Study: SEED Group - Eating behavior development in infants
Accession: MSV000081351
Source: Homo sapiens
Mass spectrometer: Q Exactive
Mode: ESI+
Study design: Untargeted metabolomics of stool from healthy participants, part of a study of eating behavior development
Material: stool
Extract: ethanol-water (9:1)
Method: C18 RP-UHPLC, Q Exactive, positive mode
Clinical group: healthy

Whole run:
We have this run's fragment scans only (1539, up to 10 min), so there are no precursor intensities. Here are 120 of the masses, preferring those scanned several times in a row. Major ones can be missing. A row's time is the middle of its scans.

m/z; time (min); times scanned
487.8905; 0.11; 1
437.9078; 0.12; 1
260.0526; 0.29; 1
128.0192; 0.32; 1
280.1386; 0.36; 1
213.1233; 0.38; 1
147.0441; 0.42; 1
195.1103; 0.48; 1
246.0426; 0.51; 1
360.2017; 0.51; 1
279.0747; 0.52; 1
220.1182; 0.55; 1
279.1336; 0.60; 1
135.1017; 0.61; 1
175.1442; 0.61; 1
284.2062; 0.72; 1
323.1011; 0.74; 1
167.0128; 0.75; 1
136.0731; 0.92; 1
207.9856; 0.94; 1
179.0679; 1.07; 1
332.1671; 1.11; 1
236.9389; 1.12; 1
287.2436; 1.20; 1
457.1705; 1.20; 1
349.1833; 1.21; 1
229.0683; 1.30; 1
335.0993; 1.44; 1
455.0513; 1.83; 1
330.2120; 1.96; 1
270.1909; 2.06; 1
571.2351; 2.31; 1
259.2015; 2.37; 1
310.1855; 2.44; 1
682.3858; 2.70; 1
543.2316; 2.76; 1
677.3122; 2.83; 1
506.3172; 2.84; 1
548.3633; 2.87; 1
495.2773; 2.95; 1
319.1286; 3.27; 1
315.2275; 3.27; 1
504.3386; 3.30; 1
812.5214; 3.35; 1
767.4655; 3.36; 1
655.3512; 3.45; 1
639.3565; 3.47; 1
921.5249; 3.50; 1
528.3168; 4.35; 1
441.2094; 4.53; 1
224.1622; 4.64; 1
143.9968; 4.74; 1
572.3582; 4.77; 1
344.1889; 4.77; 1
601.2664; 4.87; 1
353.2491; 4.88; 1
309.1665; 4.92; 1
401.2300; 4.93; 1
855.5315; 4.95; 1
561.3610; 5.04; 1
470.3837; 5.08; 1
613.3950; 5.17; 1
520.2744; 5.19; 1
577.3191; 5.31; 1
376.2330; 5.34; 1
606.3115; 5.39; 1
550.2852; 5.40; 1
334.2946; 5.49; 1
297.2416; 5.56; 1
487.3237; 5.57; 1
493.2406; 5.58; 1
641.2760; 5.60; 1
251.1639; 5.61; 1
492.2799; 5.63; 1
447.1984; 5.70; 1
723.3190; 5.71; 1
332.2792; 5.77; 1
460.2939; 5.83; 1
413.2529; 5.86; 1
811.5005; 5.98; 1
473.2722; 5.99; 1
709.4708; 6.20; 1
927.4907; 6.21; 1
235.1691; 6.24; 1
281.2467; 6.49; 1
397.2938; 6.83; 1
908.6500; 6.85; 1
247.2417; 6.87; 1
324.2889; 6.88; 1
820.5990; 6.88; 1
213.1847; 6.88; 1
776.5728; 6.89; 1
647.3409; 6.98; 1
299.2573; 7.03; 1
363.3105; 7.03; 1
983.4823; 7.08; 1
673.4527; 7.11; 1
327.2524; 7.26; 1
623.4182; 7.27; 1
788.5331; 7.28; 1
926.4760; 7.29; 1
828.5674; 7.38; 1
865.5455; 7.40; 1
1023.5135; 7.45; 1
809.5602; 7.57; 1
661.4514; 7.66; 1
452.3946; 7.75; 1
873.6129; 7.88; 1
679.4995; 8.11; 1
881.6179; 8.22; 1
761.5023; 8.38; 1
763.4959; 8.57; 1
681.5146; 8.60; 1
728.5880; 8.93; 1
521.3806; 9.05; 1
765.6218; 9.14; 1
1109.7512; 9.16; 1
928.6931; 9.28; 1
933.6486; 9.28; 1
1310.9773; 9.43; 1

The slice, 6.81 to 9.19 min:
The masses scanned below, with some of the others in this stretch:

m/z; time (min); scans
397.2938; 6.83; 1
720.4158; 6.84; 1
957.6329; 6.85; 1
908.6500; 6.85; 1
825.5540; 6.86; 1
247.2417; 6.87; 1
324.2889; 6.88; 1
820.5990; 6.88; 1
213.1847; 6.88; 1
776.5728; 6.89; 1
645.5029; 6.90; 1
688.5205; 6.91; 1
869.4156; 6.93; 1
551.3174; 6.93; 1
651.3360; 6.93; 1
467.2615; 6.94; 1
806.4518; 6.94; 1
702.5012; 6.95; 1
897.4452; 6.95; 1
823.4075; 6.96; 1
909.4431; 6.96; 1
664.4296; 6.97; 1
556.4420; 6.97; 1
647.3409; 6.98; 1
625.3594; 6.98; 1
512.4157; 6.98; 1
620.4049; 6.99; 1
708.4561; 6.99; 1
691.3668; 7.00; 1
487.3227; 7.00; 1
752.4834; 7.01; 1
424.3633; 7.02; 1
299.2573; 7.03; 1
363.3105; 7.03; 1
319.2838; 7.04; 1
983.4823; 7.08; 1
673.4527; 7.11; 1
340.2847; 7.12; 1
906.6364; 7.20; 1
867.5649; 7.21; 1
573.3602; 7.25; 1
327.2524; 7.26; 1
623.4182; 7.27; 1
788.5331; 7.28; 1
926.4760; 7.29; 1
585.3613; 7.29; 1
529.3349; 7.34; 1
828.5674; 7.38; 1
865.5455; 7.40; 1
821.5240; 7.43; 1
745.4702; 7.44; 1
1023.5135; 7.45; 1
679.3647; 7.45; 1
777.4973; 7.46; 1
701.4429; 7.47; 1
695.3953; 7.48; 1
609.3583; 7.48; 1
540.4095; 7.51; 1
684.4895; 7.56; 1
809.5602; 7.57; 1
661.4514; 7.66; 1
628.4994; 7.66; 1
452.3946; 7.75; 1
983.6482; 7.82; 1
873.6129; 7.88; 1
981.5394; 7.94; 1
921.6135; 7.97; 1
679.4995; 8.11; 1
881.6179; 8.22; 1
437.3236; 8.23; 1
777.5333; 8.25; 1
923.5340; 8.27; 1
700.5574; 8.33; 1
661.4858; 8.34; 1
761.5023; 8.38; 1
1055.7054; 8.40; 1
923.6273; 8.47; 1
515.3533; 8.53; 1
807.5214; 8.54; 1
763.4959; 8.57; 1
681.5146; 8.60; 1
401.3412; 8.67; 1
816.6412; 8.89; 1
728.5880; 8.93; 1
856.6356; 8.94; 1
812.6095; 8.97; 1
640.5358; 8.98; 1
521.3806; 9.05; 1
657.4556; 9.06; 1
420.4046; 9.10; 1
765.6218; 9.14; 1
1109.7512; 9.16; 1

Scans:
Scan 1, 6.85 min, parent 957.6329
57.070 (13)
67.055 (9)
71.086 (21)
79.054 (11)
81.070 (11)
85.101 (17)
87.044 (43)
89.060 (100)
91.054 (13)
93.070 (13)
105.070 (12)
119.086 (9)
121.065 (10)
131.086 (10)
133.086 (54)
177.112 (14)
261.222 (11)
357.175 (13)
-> Tentative composition C48H93O18+. This ion alone may not settle the call.
Peak assignments:
- 357.175: C14H29O10+
- 261.222: C18H29O+
- 177.112: C8H17O4+
- 131.086: C10H11+
- 121.065: C8H9O+
- 119.086: C9H11+
- 105.070: C8H9+
- 93.070: C7H9+
- 91.054: C7H7+
- 89.060: C4H9O2+
- 87.044: C4H7O2+
- 85.101: C6H13+
- 81.070: C6H9+
- 79.054: C6H7+
- 71.086: C5H11+
- 67.055: C5H7+
- 57.070: C4H9+

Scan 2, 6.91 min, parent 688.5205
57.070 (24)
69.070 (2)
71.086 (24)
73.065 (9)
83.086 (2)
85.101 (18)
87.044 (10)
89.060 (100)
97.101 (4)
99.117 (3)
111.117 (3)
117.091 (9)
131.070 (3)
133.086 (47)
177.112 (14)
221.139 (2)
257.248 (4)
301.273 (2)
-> [M+NH4]+ of C34H70O12; a weak lead is CCCCCCCCCCCCOCCOCCOCCOCCOCCOCCOCCOCCOCCOCCOCCO or something close to it. Class: Organooxygen compounds.
Peak assignments:
- 257.248: C16H33O2+
- 177.112: C8H17O4+
- 117.091: C6H13O2+
- 97.101: C7H13+
- 89.060: C4H9O2+
- 87.044: C4H7O2+
- 85.101: C6H13+
- 73.065: C4H9O+
- 71.086: C5H11+
- 57.070: C4H9+

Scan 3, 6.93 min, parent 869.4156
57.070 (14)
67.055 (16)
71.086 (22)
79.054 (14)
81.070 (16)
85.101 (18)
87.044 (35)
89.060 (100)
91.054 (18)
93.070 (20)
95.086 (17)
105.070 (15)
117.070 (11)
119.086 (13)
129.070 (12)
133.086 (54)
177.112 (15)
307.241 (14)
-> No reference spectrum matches. Formula: undetermined. Low-mass fragments fit 129.070 C10H9+, 119.086 C9H11+, 117.070 C9H9+, 105.070 C8H9+, 95.086 C7H11+, 93.070 C7H9+, 91.054 C7H7+, 89.060 C4H9O2+, 87.044 C4H7O2+, 85.101 C6H13+, 81.070 C6H9+, 79.054 C6H7+, 71.086 C5H11+, 67.055 C5H7+, 57.070 C4H9+.

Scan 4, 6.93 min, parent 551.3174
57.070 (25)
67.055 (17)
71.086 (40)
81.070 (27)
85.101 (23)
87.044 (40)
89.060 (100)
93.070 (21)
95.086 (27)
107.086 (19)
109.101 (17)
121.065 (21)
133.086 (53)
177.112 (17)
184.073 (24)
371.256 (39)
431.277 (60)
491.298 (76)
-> Tentative composition C28H48NaO9+. This ion alone may not settle the call.
Peak assignments:
- 491.298: C26H44NaO7+ (loss of C2H4O2)
- 431.277: C24H40NaO5+
- 371.256: C22H36NaO3+
- 177.112: C8H17O4+
- 121.065: C8H9O+
- 109.101: C8H13+
- 107.086: C8H11+
- 95.086: C7H11+
- 93.070: C7H9+
- 89.060: C4H9O2+
- 87.044: C4H7O2+
- 85.101: C6H13+
- 81.070: C6H9+
- 71.086: C5H11+
- 67.055: C5H7+
- 57.070: C4H9+

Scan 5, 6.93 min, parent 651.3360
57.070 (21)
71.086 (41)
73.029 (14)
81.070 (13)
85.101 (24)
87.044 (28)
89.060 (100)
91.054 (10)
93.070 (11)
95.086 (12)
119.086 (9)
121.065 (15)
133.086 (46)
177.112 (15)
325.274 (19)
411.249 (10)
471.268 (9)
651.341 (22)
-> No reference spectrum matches. Tentative formulas, best first: C34H51O12+, score 0.47. Low-mass fragments fit 121.065 C8H9O+, 119.086 C9H11+, 95.086 C7H11+, 93.070 C7H9+, 91.054 C7H7+, 89.060 C4H9O2+, 87.044 C4H7O2+, 85.101 C6H13+, 81.070 C6H9+, 73.029 C3H5O2+, 71.086 C5H11+, 57.070 C4H9+.

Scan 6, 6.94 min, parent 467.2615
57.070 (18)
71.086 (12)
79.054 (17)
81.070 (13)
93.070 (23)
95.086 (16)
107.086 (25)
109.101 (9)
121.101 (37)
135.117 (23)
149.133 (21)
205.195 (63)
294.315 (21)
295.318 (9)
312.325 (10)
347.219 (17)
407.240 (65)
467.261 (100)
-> Likely formula C23H40O8 ([M+Na]+, ion C23H40NaO8+).
Peak assignments:
- 467.261: C23H40NaO8+ (precursor)
- 407.240: C21H36NaO6+ (loss of C2H4O2)
- 347.219: C19H32NaO4+
- 205.195: C15H25+
- 149.133: C11H17+
- 135.117: C10H15+
- 121.101: C9H13+
- 109.101: C8H13+
- 107.086: C8H11+
- 95.086: C7H11+
- 93.070: C7H9+
- 81.070: C6H9+
- 79.054: C6H7+
- 71.086: C5H11+
- 57.070: C4H9+

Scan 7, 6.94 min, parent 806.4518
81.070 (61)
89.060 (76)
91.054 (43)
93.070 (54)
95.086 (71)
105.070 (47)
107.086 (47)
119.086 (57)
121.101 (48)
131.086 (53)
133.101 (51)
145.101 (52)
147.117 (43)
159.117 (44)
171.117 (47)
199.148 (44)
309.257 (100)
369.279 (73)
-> Likely formula C39H64O16 ([M+NH4]+, ion C39H68NO16+). Class: Steroids and steroid derivatives.
Peak assignments:
- 369.279: C25H37O2+
- 309.257: C23H33+
- 199.148: C15H19+
- 171.117: C13H15+
- 159.117: C12H15+
- 147.117: C11H15+
- 145.101: C11H13+
- 131.086: C10H11+
- 121.101: C9H13+
- 119.086: C9H11+
- 107.086: C8H11+
- 105.070: C8H9+
- 95.086: C7H11+
- 93.070: C7H9+
- 91.054: C7H7+
- 89.060: C4H9O2+
- 81.070: C6H9+

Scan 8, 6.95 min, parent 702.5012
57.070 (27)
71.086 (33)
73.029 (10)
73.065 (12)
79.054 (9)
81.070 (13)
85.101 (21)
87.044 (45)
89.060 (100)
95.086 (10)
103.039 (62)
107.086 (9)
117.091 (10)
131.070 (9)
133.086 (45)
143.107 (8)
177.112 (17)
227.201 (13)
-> Likely formula C34H68O13 ([M+NH4]+, ion C34H72NO13+). A better scan would help confirm this.
Candidates for C34H68O13 [M+NH4]+, with the chance of each:
- CCCCCCCCCCCCOCCOCCOCCOCCOCCOCCOCCOCCOCCOCCOCC(=O)O, p=38%
- something else, p=62%
Peak assignments:
- 227.201: C14H27O2+
- 177.112: C8H17O4+
- 143.107: C8H15O2+
- 131.070: C6H11O3+
- 117.091: C6H13O2+
- 107.086: C8H11+
- 103.039: C4H7O3+
- 95.086: C7H11+
- 89.060: C4H9O2+
- 87.044: C4H7O2+
- 85.101: C6H13+
- 81.070: C6H9+
- 79.054: C6H7+
- 73.065: C4H9O+
- 73.029: C3H5O2+
- 71.086: C5H11+
- 57.070: C4H9+

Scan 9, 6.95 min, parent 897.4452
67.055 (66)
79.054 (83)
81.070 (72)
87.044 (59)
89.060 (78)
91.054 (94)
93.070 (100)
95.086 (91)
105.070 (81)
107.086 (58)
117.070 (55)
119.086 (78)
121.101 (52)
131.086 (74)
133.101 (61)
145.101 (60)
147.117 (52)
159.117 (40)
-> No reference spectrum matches. Formula: undetermined. Low-mass fragments fit 159.117 C12H15+, 147.117 C11H15+, 145.101 C11H13+, 131.086 C10H11+, 121.101 C9H13+, 119.086 C9H11+, 117.070 C9H9+, 107.086 C8H11+, 105.070 C8H9+, 95.086 C7H11+, 93.070 C7H9+, 91.054 C7H7+, 89.060 C4H9O2+, 87.044 C4H7O2+, 81.070 C6H9+, 79.054 C6H7+, 67.055 C5H7+.

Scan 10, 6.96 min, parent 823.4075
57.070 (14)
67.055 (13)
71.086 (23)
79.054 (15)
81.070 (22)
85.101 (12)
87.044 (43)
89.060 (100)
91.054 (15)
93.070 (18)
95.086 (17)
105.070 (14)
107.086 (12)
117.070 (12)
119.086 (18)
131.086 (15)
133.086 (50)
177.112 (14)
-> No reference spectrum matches. Formula: undetermined. Low-mass fragments fit 131.086 C10H11+, 119.086 C9H11+, 117.070 C9H9+, 107.086 C8H11+, 105.070 C8H9+, 95.086 C7H11+, 93.070 C7H9+, 91.054 C7H7+, 89.060 C4H9O2+, 87.044 C4H7O2+, 85.101 C6H13+, 81.070 C6H9+, 79.054 C6H7+, 71.086 C5H11+, 67.055 C5H7+, 57.070 C4H9+.

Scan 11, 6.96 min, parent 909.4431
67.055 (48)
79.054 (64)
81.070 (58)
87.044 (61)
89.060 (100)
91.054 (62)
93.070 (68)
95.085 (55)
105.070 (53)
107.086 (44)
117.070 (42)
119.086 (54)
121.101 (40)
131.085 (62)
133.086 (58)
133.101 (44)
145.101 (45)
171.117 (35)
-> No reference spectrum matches. Formula: undetermined. Low-mass fragments fit 171.117 C13H15+, 145.101 C11H13+, 131.085 C10H11+, 121.101 C9H13+, 119.086 C9H11+, 117.070 C9H9+, 107.086 C8H11+, 105.070 C8H9+, 95.085 C7H11+, 93.070 C7H9+, 91.054 C7H7+, 89.060 C4H9O2+, 87.044 C4H7O2+, 81.070 C6H9+, 79.054 C6H7+, 67.055 C5H7+.

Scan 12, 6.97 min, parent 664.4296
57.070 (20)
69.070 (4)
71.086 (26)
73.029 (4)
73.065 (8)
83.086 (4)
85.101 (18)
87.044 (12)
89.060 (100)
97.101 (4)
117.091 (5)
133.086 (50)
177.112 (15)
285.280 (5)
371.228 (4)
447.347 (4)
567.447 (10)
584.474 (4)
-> Likely formula C30H62O12S ([M+NH4]+, ion C30H66NO12S+).
Candidates for C30H62O12S [M+NH4]+, with the chance of each:
- CCCCCCCCCCCCCCOCCOCCOCCOCCOCCOCCOCCOCCOS(=O)(=O)O, p=44%
- something else, p=56%
Peak assignments:
- 567.447: C30H63O9+ (loss of H3NO3S)
- 285.280: C18H37O2+
- 177.112: C8H17O4+
- 117.091: C6H13O2+
- 97.101: C7H13+
- 89.060: C4H9O2+
- 87.044: C4H7O2+
- 85.101: C6H13+
- 83.086: C6H11+
- 73.065: C4H9O+
- 71.086: C5H11+
- 57.070: C4H9+

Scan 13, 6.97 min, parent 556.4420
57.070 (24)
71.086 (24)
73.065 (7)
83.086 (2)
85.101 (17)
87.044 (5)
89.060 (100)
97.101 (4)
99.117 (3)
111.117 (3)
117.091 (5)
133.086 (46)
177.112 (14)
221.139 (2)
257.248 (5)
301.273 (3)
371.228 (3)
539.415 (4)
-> Likely Octaethylene glycol monododecyl ether, CCCCCCCCCCCCOCCOCCOCCOCCOCCOCCOCCOCCO or a close isomer (C28H58O9, [M+NH4]+).
Peak assignments:
- 257.248: C16H33O2+
- 177.112: C8H17O4+
- 117.091: C6H13O2+
- 97.101: C7H13+
- 89.060: C4H9O2+
- 87.044: C4H7O2+
- 85.101: C6H13+
- 73.065: C4H9O+
- 71.086: C5H11+
- 57.070: C4H9+

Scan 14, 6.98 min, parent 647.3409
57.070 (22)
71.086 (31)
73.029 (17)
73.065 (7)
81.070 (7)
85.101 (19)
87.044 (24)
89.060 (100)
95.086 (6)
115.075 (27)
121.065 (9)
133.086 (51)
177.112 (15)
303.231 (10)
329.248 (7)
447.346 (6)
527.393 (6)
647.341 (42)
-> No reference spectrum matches. Tentative formulas, best first: C35H51O11+, score 0.37. Low-mass fragments fit 121.065 C8H9O+, 115.075 C6H11O2+, 95.086 C7H11+, 89.060 C4H9O2+, 87.044 C4H7O2+, 85.101 C6H13+, 81.070 C6H9+, 73.065 C4H9O+, 73.029 C3H5O2+, 71.086 C5H11+, 57.070 C4H9+.

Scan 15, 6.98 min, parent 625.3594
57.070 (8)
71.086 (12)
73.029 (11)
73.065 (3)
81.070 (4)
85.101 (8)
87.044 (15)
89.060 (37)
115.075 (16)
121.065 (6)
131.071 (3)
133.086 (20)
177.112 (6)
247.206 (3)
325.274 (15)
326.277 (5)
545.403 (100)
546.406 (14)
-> [M+Na]+ of C28H58O11S; a weak lead is CCCCCCCCCCCCCCOCCOCCOCCOCCOCCOCCOCCOS(=O)(=O)O or something close to it. Class: Organic sulfuric acids and derivatives. This ion alone may not settle the call.
Peak assignments:
- 545.403: C28H58NaO8+ (loss of SO3)
- 325.274: C20H37O3+
- 177.112: C8H17O4+
- 121.065: C8H9O+
- 115.075: C6H11O2+
- 89.060: C4H9O2+
- 87.044: C4H7O2+
- 85.101: C6H13+
- 73.029: C3H5O2+
- 71.086: C5H11+
- 57.070: C4H9+

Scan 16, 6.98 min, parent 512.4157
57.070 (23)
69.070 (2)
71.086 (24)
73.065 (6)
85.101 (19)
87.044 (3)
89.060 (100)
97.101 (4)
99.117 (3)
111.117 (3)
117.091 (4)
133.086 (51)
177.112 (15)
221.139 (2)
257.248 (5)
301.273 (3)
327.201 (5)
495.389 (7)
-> [M+NH4]+ of C26H54O8; a weak lead is Dodecylheptaglycol, CCCCCCCCCCCCOCCOCCOCCOCCOCCOCCOCCO or something close to it. Class: Organooxygen compounds.
Peak assignments:
- 495.389: C26H55O8+ (loss of NH3)
- 327.201: C14H31O8+
- 257.248: C16H33O2+
- 177.112: C8H17O4+
- 117.091: C6H13O2+
- 97.101: C7H13+
- 89.060: C4H9O2+
- 85.101: C6H13+
- 73.065: C4H9O+
- 71.086: C5H11+
- 57.070: C4H9+

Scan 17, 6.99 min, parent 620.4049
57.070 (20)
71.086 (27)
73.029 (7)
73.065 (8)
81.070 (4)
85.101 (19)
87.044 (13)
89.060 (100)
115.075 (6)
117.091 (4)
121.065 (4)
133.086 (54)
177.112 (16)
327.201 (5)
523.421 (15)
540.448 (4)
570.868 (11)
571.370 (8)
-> Elutes with scan 15, and together they fit one molecule, C28H58O11S, as [M+Na]+ there and [M+NH4]+ here. [M+NH4]+ of C28H58O11S; a weak lead is CCCCCCCCCCCCCCOCCOCCOCCOCCOCCOCCOCCOS(=O)(=O)O or something close to it.
Peak assignments:
- 523.421: C28H59O8+ (loss of H3NO3S)
- 327.201: C14H31O8+
- 177.112: C8H17O4+
- 121.065: C8H9O+
- 117.091: C6H13O2+
- 115.075: C6H11O2+
- 89.060: C4H9O2+
- 87.044: C4H7O2+
- 85.101: C6H13+
- 81.070: C6H9+
- 73.065: C4H9O+
- 73.029: C3H5O2+
- 71.086: C5H11+
- 57.070: C4H9+

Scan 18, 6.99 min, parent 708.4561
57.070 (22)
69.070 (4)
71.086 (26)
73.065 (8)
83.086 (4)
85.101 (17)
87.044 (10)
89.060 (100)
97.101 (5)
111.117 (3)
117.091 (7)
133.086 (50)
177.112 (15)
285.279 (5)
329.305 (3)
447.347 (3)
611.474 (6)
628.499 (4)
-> [M+NH4]+ of C32H66O13S; a weak lead is CCCCCCCCCCCCCCOCCOCCOCCOCCOCCOCCOCCOCCOCCOS(=O)(=O)O or something close to it. Class: Organic sulfuric acids and derivatives.
Peak assignments:
- 611.474: C32H67O10+ (loss of H3NO3S)
- 285.279: C18H37O2+
- 177.112: C8H17O4+
- 117.091: C6H13O2+
- 97.101: C7H13+
- 89.060: C4H9O2+
- 87.044: C4H7O2+
- 85.101: C6H13+
- 83.086: C6H11+
- 73.065: C4H9O+
- 71.086: C5H11+
- 57.070: C4H9+

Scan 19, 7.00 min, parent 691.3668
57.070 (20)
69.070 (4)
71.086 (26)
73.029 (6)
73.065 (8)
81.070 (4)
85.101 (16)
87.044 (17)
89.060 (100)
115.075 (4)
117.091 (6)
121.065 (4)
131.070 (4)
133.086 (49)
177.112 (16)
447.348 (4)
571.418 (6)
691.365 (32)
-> Elutes with scan 12, and the two masses fit one molecule, C30H62O12S, as [M+NH4]+ there and [M+2Na-H]+ here. From this scan alone: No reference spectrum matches. Tentative formulas, best first: C30H60O15P+, score 0.27; C37H55O12+, score 0.25; C35H56NaO12+, score 0.11. Low-mass fragments fit 117.091 C6H13O2+, 89.060 C4H9O2+, 87.044 C4H7O2+, 85.101 C6H13+, 73.065 C4H9O+, 73.029 C3H5O2+, 71.086 C5H11+, 57.070 C4H9+.

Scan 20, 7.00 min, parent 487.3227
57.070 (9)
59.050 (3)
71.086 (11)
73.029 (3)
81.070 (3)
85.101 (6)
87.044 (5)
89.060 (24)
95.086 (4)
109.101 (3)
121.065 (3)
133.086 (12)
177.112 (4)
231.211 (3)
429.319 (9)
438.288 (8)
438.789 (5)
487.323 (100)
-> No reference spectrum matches. Tentative formulas, best first: C24H48NaO8+, score 0.14. Low-mass fragments fit 121.065 C8H9O+, 109.101 C8H13+, 95.086 C7H11+, 89.060 C4H9O2+, 87.044 C4H7O2+, 85.101 C6H13+, 81.070 C6H9+, 73.029 C3H5O2+, 71.086 C5H11+, 59.050 C3H7O+, 57.070 C4H9+.

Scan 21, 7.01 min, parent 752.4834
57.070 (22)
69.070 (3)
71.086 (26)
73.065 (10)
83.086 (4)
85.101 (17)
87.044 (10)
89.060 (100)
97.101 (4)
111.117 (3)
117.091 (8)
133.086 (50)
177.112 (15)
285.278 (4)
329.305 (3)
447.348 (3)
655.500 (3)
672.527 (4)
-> [M+NH4]+ of C34H70O14S; a weak lead is CCCCCCCCCCCCCCOCCOCCOCCOCCOCCOCCOCCOCCOCCOCCOS(=O)(=O)O or something close to it. Class: Organic sulfuric acids and derivatives.
Candidates for C34H70O14S [M+NH4]+, with the chance of each:
- CCCCCCCCCCCCCCOCCOCCOCCOCCOCCOCCOCCOCCOCCOCCOS(=O)(=O)O, p=38%
- something else, p=62%
Peak assignments:
- 285.278: C18H37O2+
- 177.112: C8H17O4+
- 117.091: C6H13O2+
- 97.101: C7H13+
- 89.060: C4H9O2+
- 87.044: C4H7O2+
- 85.101: C6H13+
- 73.065: C4H9O+
- 71.086: C5H11+
- 57.070: C4H9+

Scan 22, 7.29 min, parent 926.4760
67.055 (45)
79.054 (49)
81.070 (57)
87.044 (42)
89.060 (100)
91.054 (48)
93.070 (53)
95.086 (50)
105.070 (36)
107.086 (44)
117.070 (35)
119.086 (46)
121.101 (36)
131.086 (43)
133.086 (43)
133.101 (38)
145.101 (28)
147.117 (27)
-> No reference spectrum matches. Formula: undetermined. Low-mass fragments fit 147.117 C11H15+, 145.101 C11H13+, 131.086 C10H11+, 121.101 C9H13+, 119.086 C9H11+, 117.070 C9H9+, 107.086 C8H11+, 105.070 C8H9+, 95.086 C7H11+, 93.070 C7H9+, 91.054 C7H7+, 89.060 C4H9O2+, 87.044 C4H7O2+, 81.070 C6H9+, 79.054 C6H7+, 67.055 C5H7+.

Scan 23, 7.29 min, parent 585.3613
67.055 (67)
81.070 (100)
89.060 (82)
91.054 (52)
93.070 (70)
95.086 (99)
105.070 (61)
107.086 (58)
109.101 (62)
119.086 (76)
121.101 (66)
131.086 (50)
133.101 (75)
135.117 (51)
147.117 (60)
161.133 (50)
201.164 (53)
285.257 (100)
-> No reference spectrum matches. Tentative formulas, best first: C31H53O10+, score 0.28. Low-mass fragments fit 161.133 C12H17+, 147.117 C11H15+, 135.117 C10H15+, 131.086 C10H11+, 121.101 C9H13+, 119.086 C9H11+, 109.101 C8H13+, 107.086 C8H11+, 105.070 C8H9+, 95.086 C7H11+, 93.070 C7H9+, 91.054 C7H7+, 89.060 C4H9O2+, 81.070 C6H9+, 67.055 C5H7+.

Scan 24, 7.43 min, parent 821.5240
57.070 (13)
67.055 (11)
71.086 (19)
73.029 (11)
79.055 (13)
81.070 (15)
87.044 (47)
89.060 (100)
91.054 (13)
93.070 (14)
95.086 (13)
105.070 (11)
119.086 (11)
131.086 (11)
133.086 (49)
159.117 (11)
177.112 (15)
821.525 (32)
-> Likely formula C40H78O15 ([M+Na]+, ion C40H78NaO15+). This ion alone may not settle the call.
Peak assignments:
- 821.525: C40H78NaO15+ (precursor)
- 177.112: C8H17O4+
- 159.117: C12H15+
- 131.086: C10H11+
- 119.086: C9H11+
- 105.070: C8H9+
- 95.086: C7H11+
- 93.070: C7H9+
- 91.054: C7H7+
- 89.060: C4H9O2+
- 87.044: C4H7O2+
- 81.070: C6H9+
- 79.055: C6H7+
- 73.029: C3H5O2+
- 71.086: C5H11+
- 67.055: C5H7+
- 57.070: C4H9+

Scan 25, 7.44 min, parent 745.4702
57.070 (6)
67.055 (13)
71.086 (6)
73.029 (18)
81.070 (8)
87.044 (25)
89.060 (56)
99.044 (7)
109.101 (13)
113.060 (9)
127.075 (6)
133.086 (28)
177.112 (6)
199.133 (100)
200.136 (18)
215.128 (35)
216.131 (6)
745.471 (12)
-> Tentative composition C37H70NaO13+. This ion alone may not settle the call.
Peak assignments:
- 745.471: C37H70NaO13+ (precursor)
- 215.128: C11H19O4+
- 199.133: C11H19O3+
- 177.112: C8H17O4+
- 127.075: C7H11O2+
- 113.060: C6H9O2+
- 109.101: C8H13+
- 99.044: C5H7O2+
- 89.060: C4H9O2+
- 87.044: C4H7O2+
- 81.070: C6H9+
- 73.029: C3H5O2+
- 71.086: C5H11+
- 67.055: C5H7+
- 57.070: C4H9+

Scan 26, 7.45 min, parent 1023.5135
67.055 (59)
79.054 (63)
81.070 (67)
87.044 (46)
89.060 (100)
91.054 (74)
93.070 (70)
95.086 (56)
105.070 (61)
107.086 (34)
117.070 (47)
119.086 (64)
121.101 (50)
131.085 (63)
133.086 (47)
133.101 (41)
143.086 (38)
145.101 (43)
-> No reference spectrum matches. Formula: undetermined. Low-mass fragments fit 145.101 C11H13+, 143.086 C11H11+, 131.085 C10H11+, 121.101 C9H13+, 119.086 C9H11+, 117.070 C9H9+, 107.086 C8H11+, 105.070 C8H9+, 95.086 C7H11+, 93.070 C7H9+, 91.054 C7H7+, 89.060 C4H9O2+, 87.044 C4H7O2+, 81.070 C6H9+, 79.054 C6H7+, 67.055 C5H7+.

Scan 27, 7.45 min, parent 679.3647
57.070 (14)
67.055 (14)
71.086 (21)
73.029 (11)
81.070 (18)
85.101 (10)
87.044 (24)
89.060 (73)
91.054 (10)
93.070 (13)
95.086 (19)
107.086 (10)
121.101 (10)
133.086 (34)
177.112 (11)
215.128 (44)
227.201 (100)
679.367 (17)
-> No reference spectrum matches. Tentative formulas, best first: C31H55N2O14+, score 0.48. Low-mass fragments fit 121.101 C9H13+, 107.086 C8H11+, 95.086 C7H11+, 93.070 C7H9+, 91.054 C7H7+, 89.060 C4H9O2+, 87.044 C4H7O2+, 85.101 C6H13+, 81.070 C6H9+, 73.029 C3H5O2+, 71.086 C5H11+, 67.055 C5H7+, 57.070 C4H9+.

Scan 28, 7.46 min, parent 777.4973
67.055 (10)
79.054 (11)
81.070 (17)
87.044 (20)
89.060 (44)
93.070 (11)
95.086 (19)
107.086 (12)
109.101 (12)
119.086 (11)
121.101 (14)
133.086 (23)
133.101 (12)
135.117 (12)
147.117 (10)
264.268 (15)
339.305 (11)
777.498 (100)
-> Likely formula C38H74O14 ([M+Na]+, ion C38H74NaO14+). This ion alone may not settle the call.
Peak assignments:
- 777.498: C38H74NaO14+ (precursor)
- 339.305: C25H39+
- 147.117: C11H15+
- 135.117: C10H15+
- 121.101: C9H13+
- 119.086: C9H11+
- 109.101: C8H13+
- 107.086: C8H11+
- 95.086: C7H11+
- 93.070: C7H9+
- 89.060: C4H9O2+
- 87.044: C4H7O2+
- 81.070: C6H9+
- 79.054: C6H7+
- 67.055: C5H7+

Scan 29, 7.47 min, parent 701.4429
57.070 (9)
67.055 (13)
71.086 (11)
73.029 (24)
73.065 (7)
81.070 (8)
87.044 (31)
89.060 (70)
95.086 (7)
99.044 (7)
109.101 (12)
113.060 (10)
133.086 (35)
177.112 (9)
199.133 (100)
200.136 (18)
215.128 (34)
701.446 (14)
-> Likely formula C35H66O12 ([M+Na]+, ion C35H66NaO12+). This ion alone may not settle the call.
Peak assignments:
- 701.446: C35H66NaO12+ (precursor)
- 215.128: C11H19O4+
- 199.133: C11H19O3+
- 177.112: C8H17O4+
- 113.060: C6H9O2+
- 109.101: C8H13+
- 99.044: C5H7O2+
- 95.086: C7H11+
- 89.060: C4H9O2+
- 87.044: C4H7O2+
- 81.070: C6H9+
- 73.065: C4H9O+
- 73.029: C3H5O2+
- 71.086: C5H11+
- 67.055: C5H7+
- 57.070: C4H9+

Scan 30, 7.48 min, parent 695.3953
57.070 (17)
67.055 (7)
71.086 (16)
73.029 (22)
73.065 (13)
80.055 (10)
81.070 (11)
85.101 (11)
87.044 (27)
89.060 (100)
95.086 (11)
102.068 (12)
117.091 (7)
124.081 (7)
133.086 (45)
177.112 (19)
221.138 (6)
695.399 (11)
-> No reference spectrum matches. Tentative formulas, best first: C32H59N2O14+, score 0.20. Low-mass fragments fit 117.091 C6H13O2+, 95.086 C7H11+, 89.060 C4H9O2+, 87.044 C4H7O2+, 85.101 C6H13+, 81.070 C6H9+, 73.065 C4H9O+, 73.029 C3H5O2+, 71.086 C5H11+, 67.055 C5H7+, 57.070 C4H9+.

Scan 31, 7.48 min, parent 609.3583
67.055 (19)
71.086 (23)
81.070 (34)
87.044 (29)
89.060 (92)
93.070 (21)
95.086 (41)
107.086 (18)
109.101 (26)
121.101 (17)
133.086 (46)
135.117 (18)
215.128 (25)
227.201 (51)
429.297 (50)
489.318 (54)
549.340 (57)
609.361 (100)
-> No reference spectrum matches. Tentative formulas, best first: C28H53N2O12+, score 0.18. Low-mass fragments fit 135.117 C10H15+, 121.101 C9H13+, 109.101 C8H13+, 107.086 C8H11+, 95.086 C7H11+, 93.070 C7H9+, 89.060 C4H9O2+, 87.044 C4H7O2+, 81.070 C6H9+, 71.086 C5H11+, 67.055 C5H7+.

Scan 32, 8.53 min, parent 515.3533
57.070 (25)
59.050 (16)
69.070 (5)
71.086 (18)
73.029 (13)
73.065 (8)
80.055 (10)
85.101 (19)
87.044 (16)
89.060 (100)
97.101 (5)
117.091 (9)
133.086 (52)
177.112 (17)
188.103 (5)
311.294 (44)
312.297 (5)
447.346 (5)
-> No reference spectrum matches. Formula: undetermined. Low-mass fragments fit 117.091 C6H13O2+, 89.060 C4H9O2+, 87.044 C4H7O2+, 85.101 C6H13+, 73.065 C4H9O+, 73.029 C3H5O2+, 71.086 C5H11+, 69.070 C5H9+, 59.050 C3H7O+, 57.070 C4H9+.

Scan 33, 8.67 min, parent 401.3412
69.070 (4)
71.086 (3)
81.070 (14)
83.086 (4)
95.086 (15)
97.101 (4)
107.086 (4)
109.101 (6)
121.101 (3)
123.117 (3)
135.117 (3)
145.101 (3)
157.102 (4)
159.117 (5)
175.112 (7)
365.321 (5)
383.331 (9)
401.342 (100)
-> Likely 7-Oxocholesterol, CC(C)CCCC(C)C1CCC2C3C(=O)C=C4CC(O)CCC4(C)C3CCC12C or a close isomer (C27H44O2, [M+H]+). Class: Steroids and steroid derivatives.
Candidates for C27H44O2 [M+H]+, with the chance of each:
- 7-Oxocholesterol, CC(C)CCCC(C)C1CCC2C3C(=O)C=C4CC(O)CCC4(C)C3CCC12C, p=45%
- CC(C)CCCC(C)C1CCC2C3C(=O)C4OC45CCCCC5(C)C3CCC12C, p=6%
- 7-Dehydrocholesterol 5,6-oxide, CC(C)CCCC(C)C1CCC2C3=CC4OC45CC(O)CCC5(C)C3CCC21C, p=4%
- something else, p=45%
Peak assignments:
- 401.342: C27H45O2+ (precursor)
- 383.331: C27H43O+ (loss of H2O)
- 365.321: C27H41+ (loss of 2 H2O)
- 175.112: C12H15O+
- 159.117: C12H15+
- 157.102: C12H13+
- 145.101: C11H13+
- 135.117: C10H15+
- 123.117: C9H15+
- 121.101: C9H13+
- 109.101: C8H13+
- 107.086: C8H11+
- 97.101: C7H13+
- 95.086: C7H11+
- 83.086: C6H11+
- 81.070: C6H9+
- 71.086: C5H11+
- 69.070: C5H9+

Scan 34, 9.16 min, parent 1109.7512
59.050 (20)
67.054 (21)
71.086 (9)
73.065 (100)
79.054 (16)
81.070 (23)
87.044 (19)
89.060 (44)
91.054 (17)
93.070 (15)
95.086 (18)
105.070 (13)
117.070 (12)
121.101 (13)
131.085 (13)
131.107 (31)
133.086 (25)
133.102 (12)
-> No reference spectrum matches. Formula: undetermined. Low-mass fragments fit 131.107 C7H15O2+, 131.085 C10H11+, 121.101 C9H13+, 117.070 C9H9+, 105.070 C8H9+, 95.086 C7H11+, 93.070 C7H9+, 91.054 C7H7+, 89.060 C4H9O2+, 87.044 C4H7O2+, 81.070 C6H9+, 79.054 C6H7+, 73.065 C4H9O+, 71.086 C5H11+, 67.054 C5H7+, 59.050 C3H7O+.

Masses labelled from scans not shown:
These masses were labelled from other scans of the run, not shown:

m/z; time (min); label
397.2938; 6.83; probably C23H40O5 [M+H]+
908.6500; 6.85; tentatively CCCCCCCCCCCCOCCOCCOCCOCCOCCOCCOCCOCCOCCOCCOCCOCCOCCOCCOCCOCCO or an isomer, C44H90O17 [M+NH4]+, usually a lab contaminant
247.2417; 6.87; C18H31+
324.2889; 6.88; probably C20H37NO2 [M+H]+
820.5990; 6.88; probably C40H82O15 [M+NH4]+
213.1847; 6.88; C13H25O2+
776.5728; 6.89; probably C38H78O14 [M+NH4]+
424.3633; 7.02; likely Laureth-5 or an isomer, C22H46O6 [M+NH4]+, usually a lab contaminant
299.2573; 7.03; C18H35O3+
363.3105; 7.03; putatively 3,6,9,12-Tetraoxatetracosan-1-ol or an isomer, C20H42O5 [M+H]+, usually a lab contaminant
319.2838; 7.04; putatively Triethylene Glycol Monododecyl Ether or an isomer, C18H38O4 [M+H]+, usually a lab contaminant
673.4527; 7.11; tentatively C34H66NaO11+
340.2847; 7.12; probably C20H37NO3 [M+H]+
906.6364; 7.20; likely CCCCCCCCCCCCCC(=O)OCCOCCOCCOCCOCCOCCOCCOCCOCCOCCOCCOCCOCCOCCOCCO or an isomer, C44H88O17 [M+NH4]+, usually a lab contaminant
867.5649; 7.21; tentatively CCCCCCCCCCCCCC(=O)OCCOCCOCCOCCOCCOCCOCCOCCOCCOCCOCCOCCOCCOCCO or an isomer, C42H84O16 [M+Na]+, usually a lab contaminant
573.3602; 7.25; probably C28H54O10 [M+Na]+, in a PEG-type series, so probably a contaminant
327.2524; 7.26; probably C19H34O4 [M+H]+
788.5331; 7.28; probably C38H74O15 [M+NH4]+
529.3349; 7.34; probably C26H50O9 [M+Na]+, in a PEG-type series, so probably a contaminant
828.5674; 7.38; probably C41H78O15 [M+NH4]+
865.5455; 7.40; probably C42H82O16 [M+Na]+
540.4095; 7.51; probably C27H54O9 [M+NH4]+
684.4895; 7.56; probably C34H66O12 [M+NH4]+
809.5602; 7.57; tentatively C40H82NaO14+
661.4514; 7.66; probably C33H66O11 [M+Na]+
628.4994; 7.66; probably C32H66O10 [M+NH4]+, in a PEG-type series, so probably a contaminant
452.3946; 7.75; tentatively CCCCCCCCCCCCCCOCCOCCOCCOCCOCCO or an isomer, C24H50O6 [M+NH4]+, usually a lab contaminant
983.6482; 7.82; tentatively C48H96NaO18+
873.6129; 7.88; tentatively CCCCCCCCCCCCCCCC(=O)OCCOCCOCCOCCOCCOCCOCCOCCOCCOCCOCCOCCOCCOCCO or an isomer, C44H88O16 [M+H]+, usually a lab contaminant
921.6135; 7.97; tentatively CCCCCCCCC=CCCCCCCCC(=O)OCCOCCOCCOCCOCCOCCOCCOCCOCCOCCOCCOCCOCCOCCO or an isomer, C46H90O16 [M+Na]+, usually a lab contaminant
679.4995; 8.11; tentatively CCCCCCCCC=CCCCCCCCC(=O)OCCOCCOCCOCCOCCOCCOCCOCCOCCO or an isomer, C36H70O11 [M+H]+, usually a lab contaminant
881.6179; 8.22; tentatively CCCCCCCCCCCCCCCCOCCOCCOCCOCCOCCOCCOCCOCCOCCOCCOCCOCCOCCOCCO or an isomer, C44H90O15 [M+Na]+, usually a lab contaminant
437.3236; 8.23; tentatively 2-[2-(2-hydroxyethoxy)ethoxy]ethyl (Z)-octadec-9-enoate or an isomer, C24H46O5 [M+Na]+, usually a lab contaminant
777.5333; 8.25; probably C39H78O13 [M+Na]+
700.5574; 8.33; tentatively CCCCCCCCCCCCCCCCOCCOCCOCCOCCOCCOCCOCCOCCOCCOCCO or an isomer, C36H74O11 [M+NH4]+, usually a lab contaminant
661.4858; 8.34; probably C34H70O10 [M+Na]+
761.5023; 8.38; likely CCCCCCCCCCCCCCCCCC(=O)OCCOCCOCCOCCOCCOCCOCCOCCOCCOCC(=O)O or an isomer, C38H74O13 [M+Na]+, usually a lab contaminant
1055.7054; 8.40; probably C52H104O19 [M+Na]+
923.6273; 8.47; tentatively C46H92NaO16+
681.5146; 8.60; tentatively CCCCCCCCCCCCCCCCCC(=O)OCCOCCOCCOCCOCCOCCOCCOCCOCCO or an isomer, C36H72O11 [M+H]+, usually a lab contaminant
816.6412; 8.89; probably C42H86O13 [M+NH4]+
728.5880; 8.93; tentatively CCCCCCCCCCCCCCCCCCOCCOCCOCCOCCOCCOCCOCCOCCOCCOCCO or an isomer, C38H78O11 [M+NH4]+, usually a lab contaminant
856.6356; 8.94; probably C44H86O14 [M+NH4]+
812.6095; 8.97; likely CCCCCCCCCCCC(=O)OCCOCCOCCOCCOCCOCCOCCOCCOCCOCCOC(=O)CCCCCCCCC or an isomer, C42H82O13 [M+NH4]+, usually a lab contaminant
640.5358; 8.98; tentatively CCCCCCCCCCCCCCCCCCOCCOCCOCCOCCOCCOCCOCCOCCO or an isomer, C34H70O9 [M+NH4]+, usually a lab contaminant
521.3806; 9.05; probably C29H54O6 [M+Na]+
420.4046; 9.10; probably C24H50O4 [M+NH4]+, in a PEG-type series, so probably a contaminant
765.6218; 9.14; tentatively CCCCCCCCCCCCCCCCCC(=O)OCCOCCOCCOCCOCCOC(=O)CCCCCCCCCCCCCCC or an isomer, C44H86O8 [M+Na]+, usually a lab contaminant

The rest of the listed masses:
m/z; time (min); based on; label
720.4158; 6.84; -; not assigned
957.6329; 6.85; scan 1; tentatively C48H93O18+, in a PEG-type series, so probably a contaminant
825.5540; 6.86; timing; probably [M+Na]+ of the molecule that gives 820.5990 (C40H82O15)
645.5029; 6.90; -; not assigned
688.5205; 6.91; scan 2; tentatively CCCCCCCCCCCCOCCOCCOCCOCCOCCOCCOCCOCCOCCOCCOCCO or an isomer, C34H70O12 [M+NH4]+, usually a lab contaminant
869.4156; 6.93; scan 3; not assigned
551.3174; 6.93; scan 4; tentatively C28H48NaO9+
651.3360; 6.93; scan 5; not assigned
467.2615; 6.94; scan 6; probably C23H40O8 [M+Na]+
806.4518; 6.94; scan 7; probably C39H64O16 [M+NH4]+
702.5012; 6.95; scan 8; probably C34H68O13 [M+NH4]+
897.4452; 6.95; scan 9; not assigned
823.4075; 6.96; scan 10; not assigned
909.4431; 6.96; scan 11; not assigned
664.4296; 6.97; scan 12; probably C30H62O12S [M+NH4]+
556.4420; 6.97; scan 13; likely Octaethylene glycol monododecyl ether or an isomer, C28H58O9 [M+NH4]+, usually a lab contaminant
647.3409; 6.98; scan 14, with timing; probably [M+2Na-H]+ of the molecule that gives 620.4049 (C28H58O11S), usually a lab contaminant
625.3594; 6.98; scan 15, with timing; probably [M+Na]+ of the molecule that gives 620.4049 (C28H58O11S), usually a lab contaminant
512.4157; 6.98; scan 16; tentatively Dodecylheptaglycol or an isomer, C26H54O8 [M+NH4]+, usually a lab contaminant
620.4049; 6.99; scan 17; tentatively CCCCCCCCCCCCCCOCCOCCOCCOCCOCCOCCOCCOS(=O)(=O)O or an isomer, C28H58O11S [M+NH4]+, usually a lab contaminant
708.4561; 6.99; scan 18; tentatively CCCCCCCCCCCCCCOCCOCCOCCOCCOCCOCCOCCOCCOCCOS(=O)(=O)O or an isomer, C32H66O13S [M+NH4]+, usually a lab contaminant
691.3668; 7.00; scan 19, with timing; probably [M+2Na-H]+ of the molecule that gives 664.4296 (C30H62O12S)
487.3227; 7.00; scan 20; not assigned
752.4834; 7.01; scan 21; tentatively CCCCCCCCCCCCCCOCCOCCOCCOCCOCCOCCOCCOCCOCCOCCOS(=O)(=O)O or an isomer, C34H70O14S [M+NH4]+, usually a lab contaminant
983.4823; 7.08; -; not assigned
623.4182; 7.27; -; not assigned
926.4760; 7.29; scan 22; not assigned
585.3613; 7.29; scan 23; not assigned
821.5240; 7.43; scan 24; probably C40H78O15 [M+Na]+
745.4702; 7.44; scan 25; tentatively C37H70NaO13+, in a PEG-type series, so probably a contaminant
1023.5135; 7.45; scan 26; not assigned
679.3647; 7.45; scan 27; not assigned
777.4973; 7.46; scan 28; probably C38H74O14 [M+Na]+
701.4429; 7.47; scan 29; probably C35H66O12 [M+Na]+, in a PEG-type series, so probably a contaminant
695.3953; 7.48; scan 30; not assigned
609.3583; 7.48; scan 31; not assigned
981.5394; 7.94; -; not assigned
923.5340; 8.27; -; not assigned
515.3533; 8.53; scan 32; not assigned
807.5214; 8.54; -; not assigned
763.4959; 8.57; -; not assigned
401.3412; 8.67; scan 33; likely 7-Oxocholesterol or an isomer, C27H44O2 [M+H]+
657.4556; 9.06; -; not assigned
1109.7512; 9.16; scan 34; not assigned

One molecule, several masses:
- At 6.88 min, 2 masses probably come from one molecule, C40H82O15: 820.5990 [M+NH4]+ and 825.5540 [M+Na]+.
- At 6.97 min, 2 masses probably come from one molecule, C30H62O12S: 664.4296 [M+NH4]+ and 691.3668 [M+2Na-H]+.
- At 6.99 min, 3 masses probably come from one molecule, tentatively CCCCCCCCCCCCCCOCCOCCOCCOCCOCCOCCOCCOS(=O)(=O)O or an isomer (C28H58O11S), usually a lab contaminant: 620.4049 [M+NH4]+, 625.3594 [M+Na]+ and 647.3409 [M+2Na-H]+.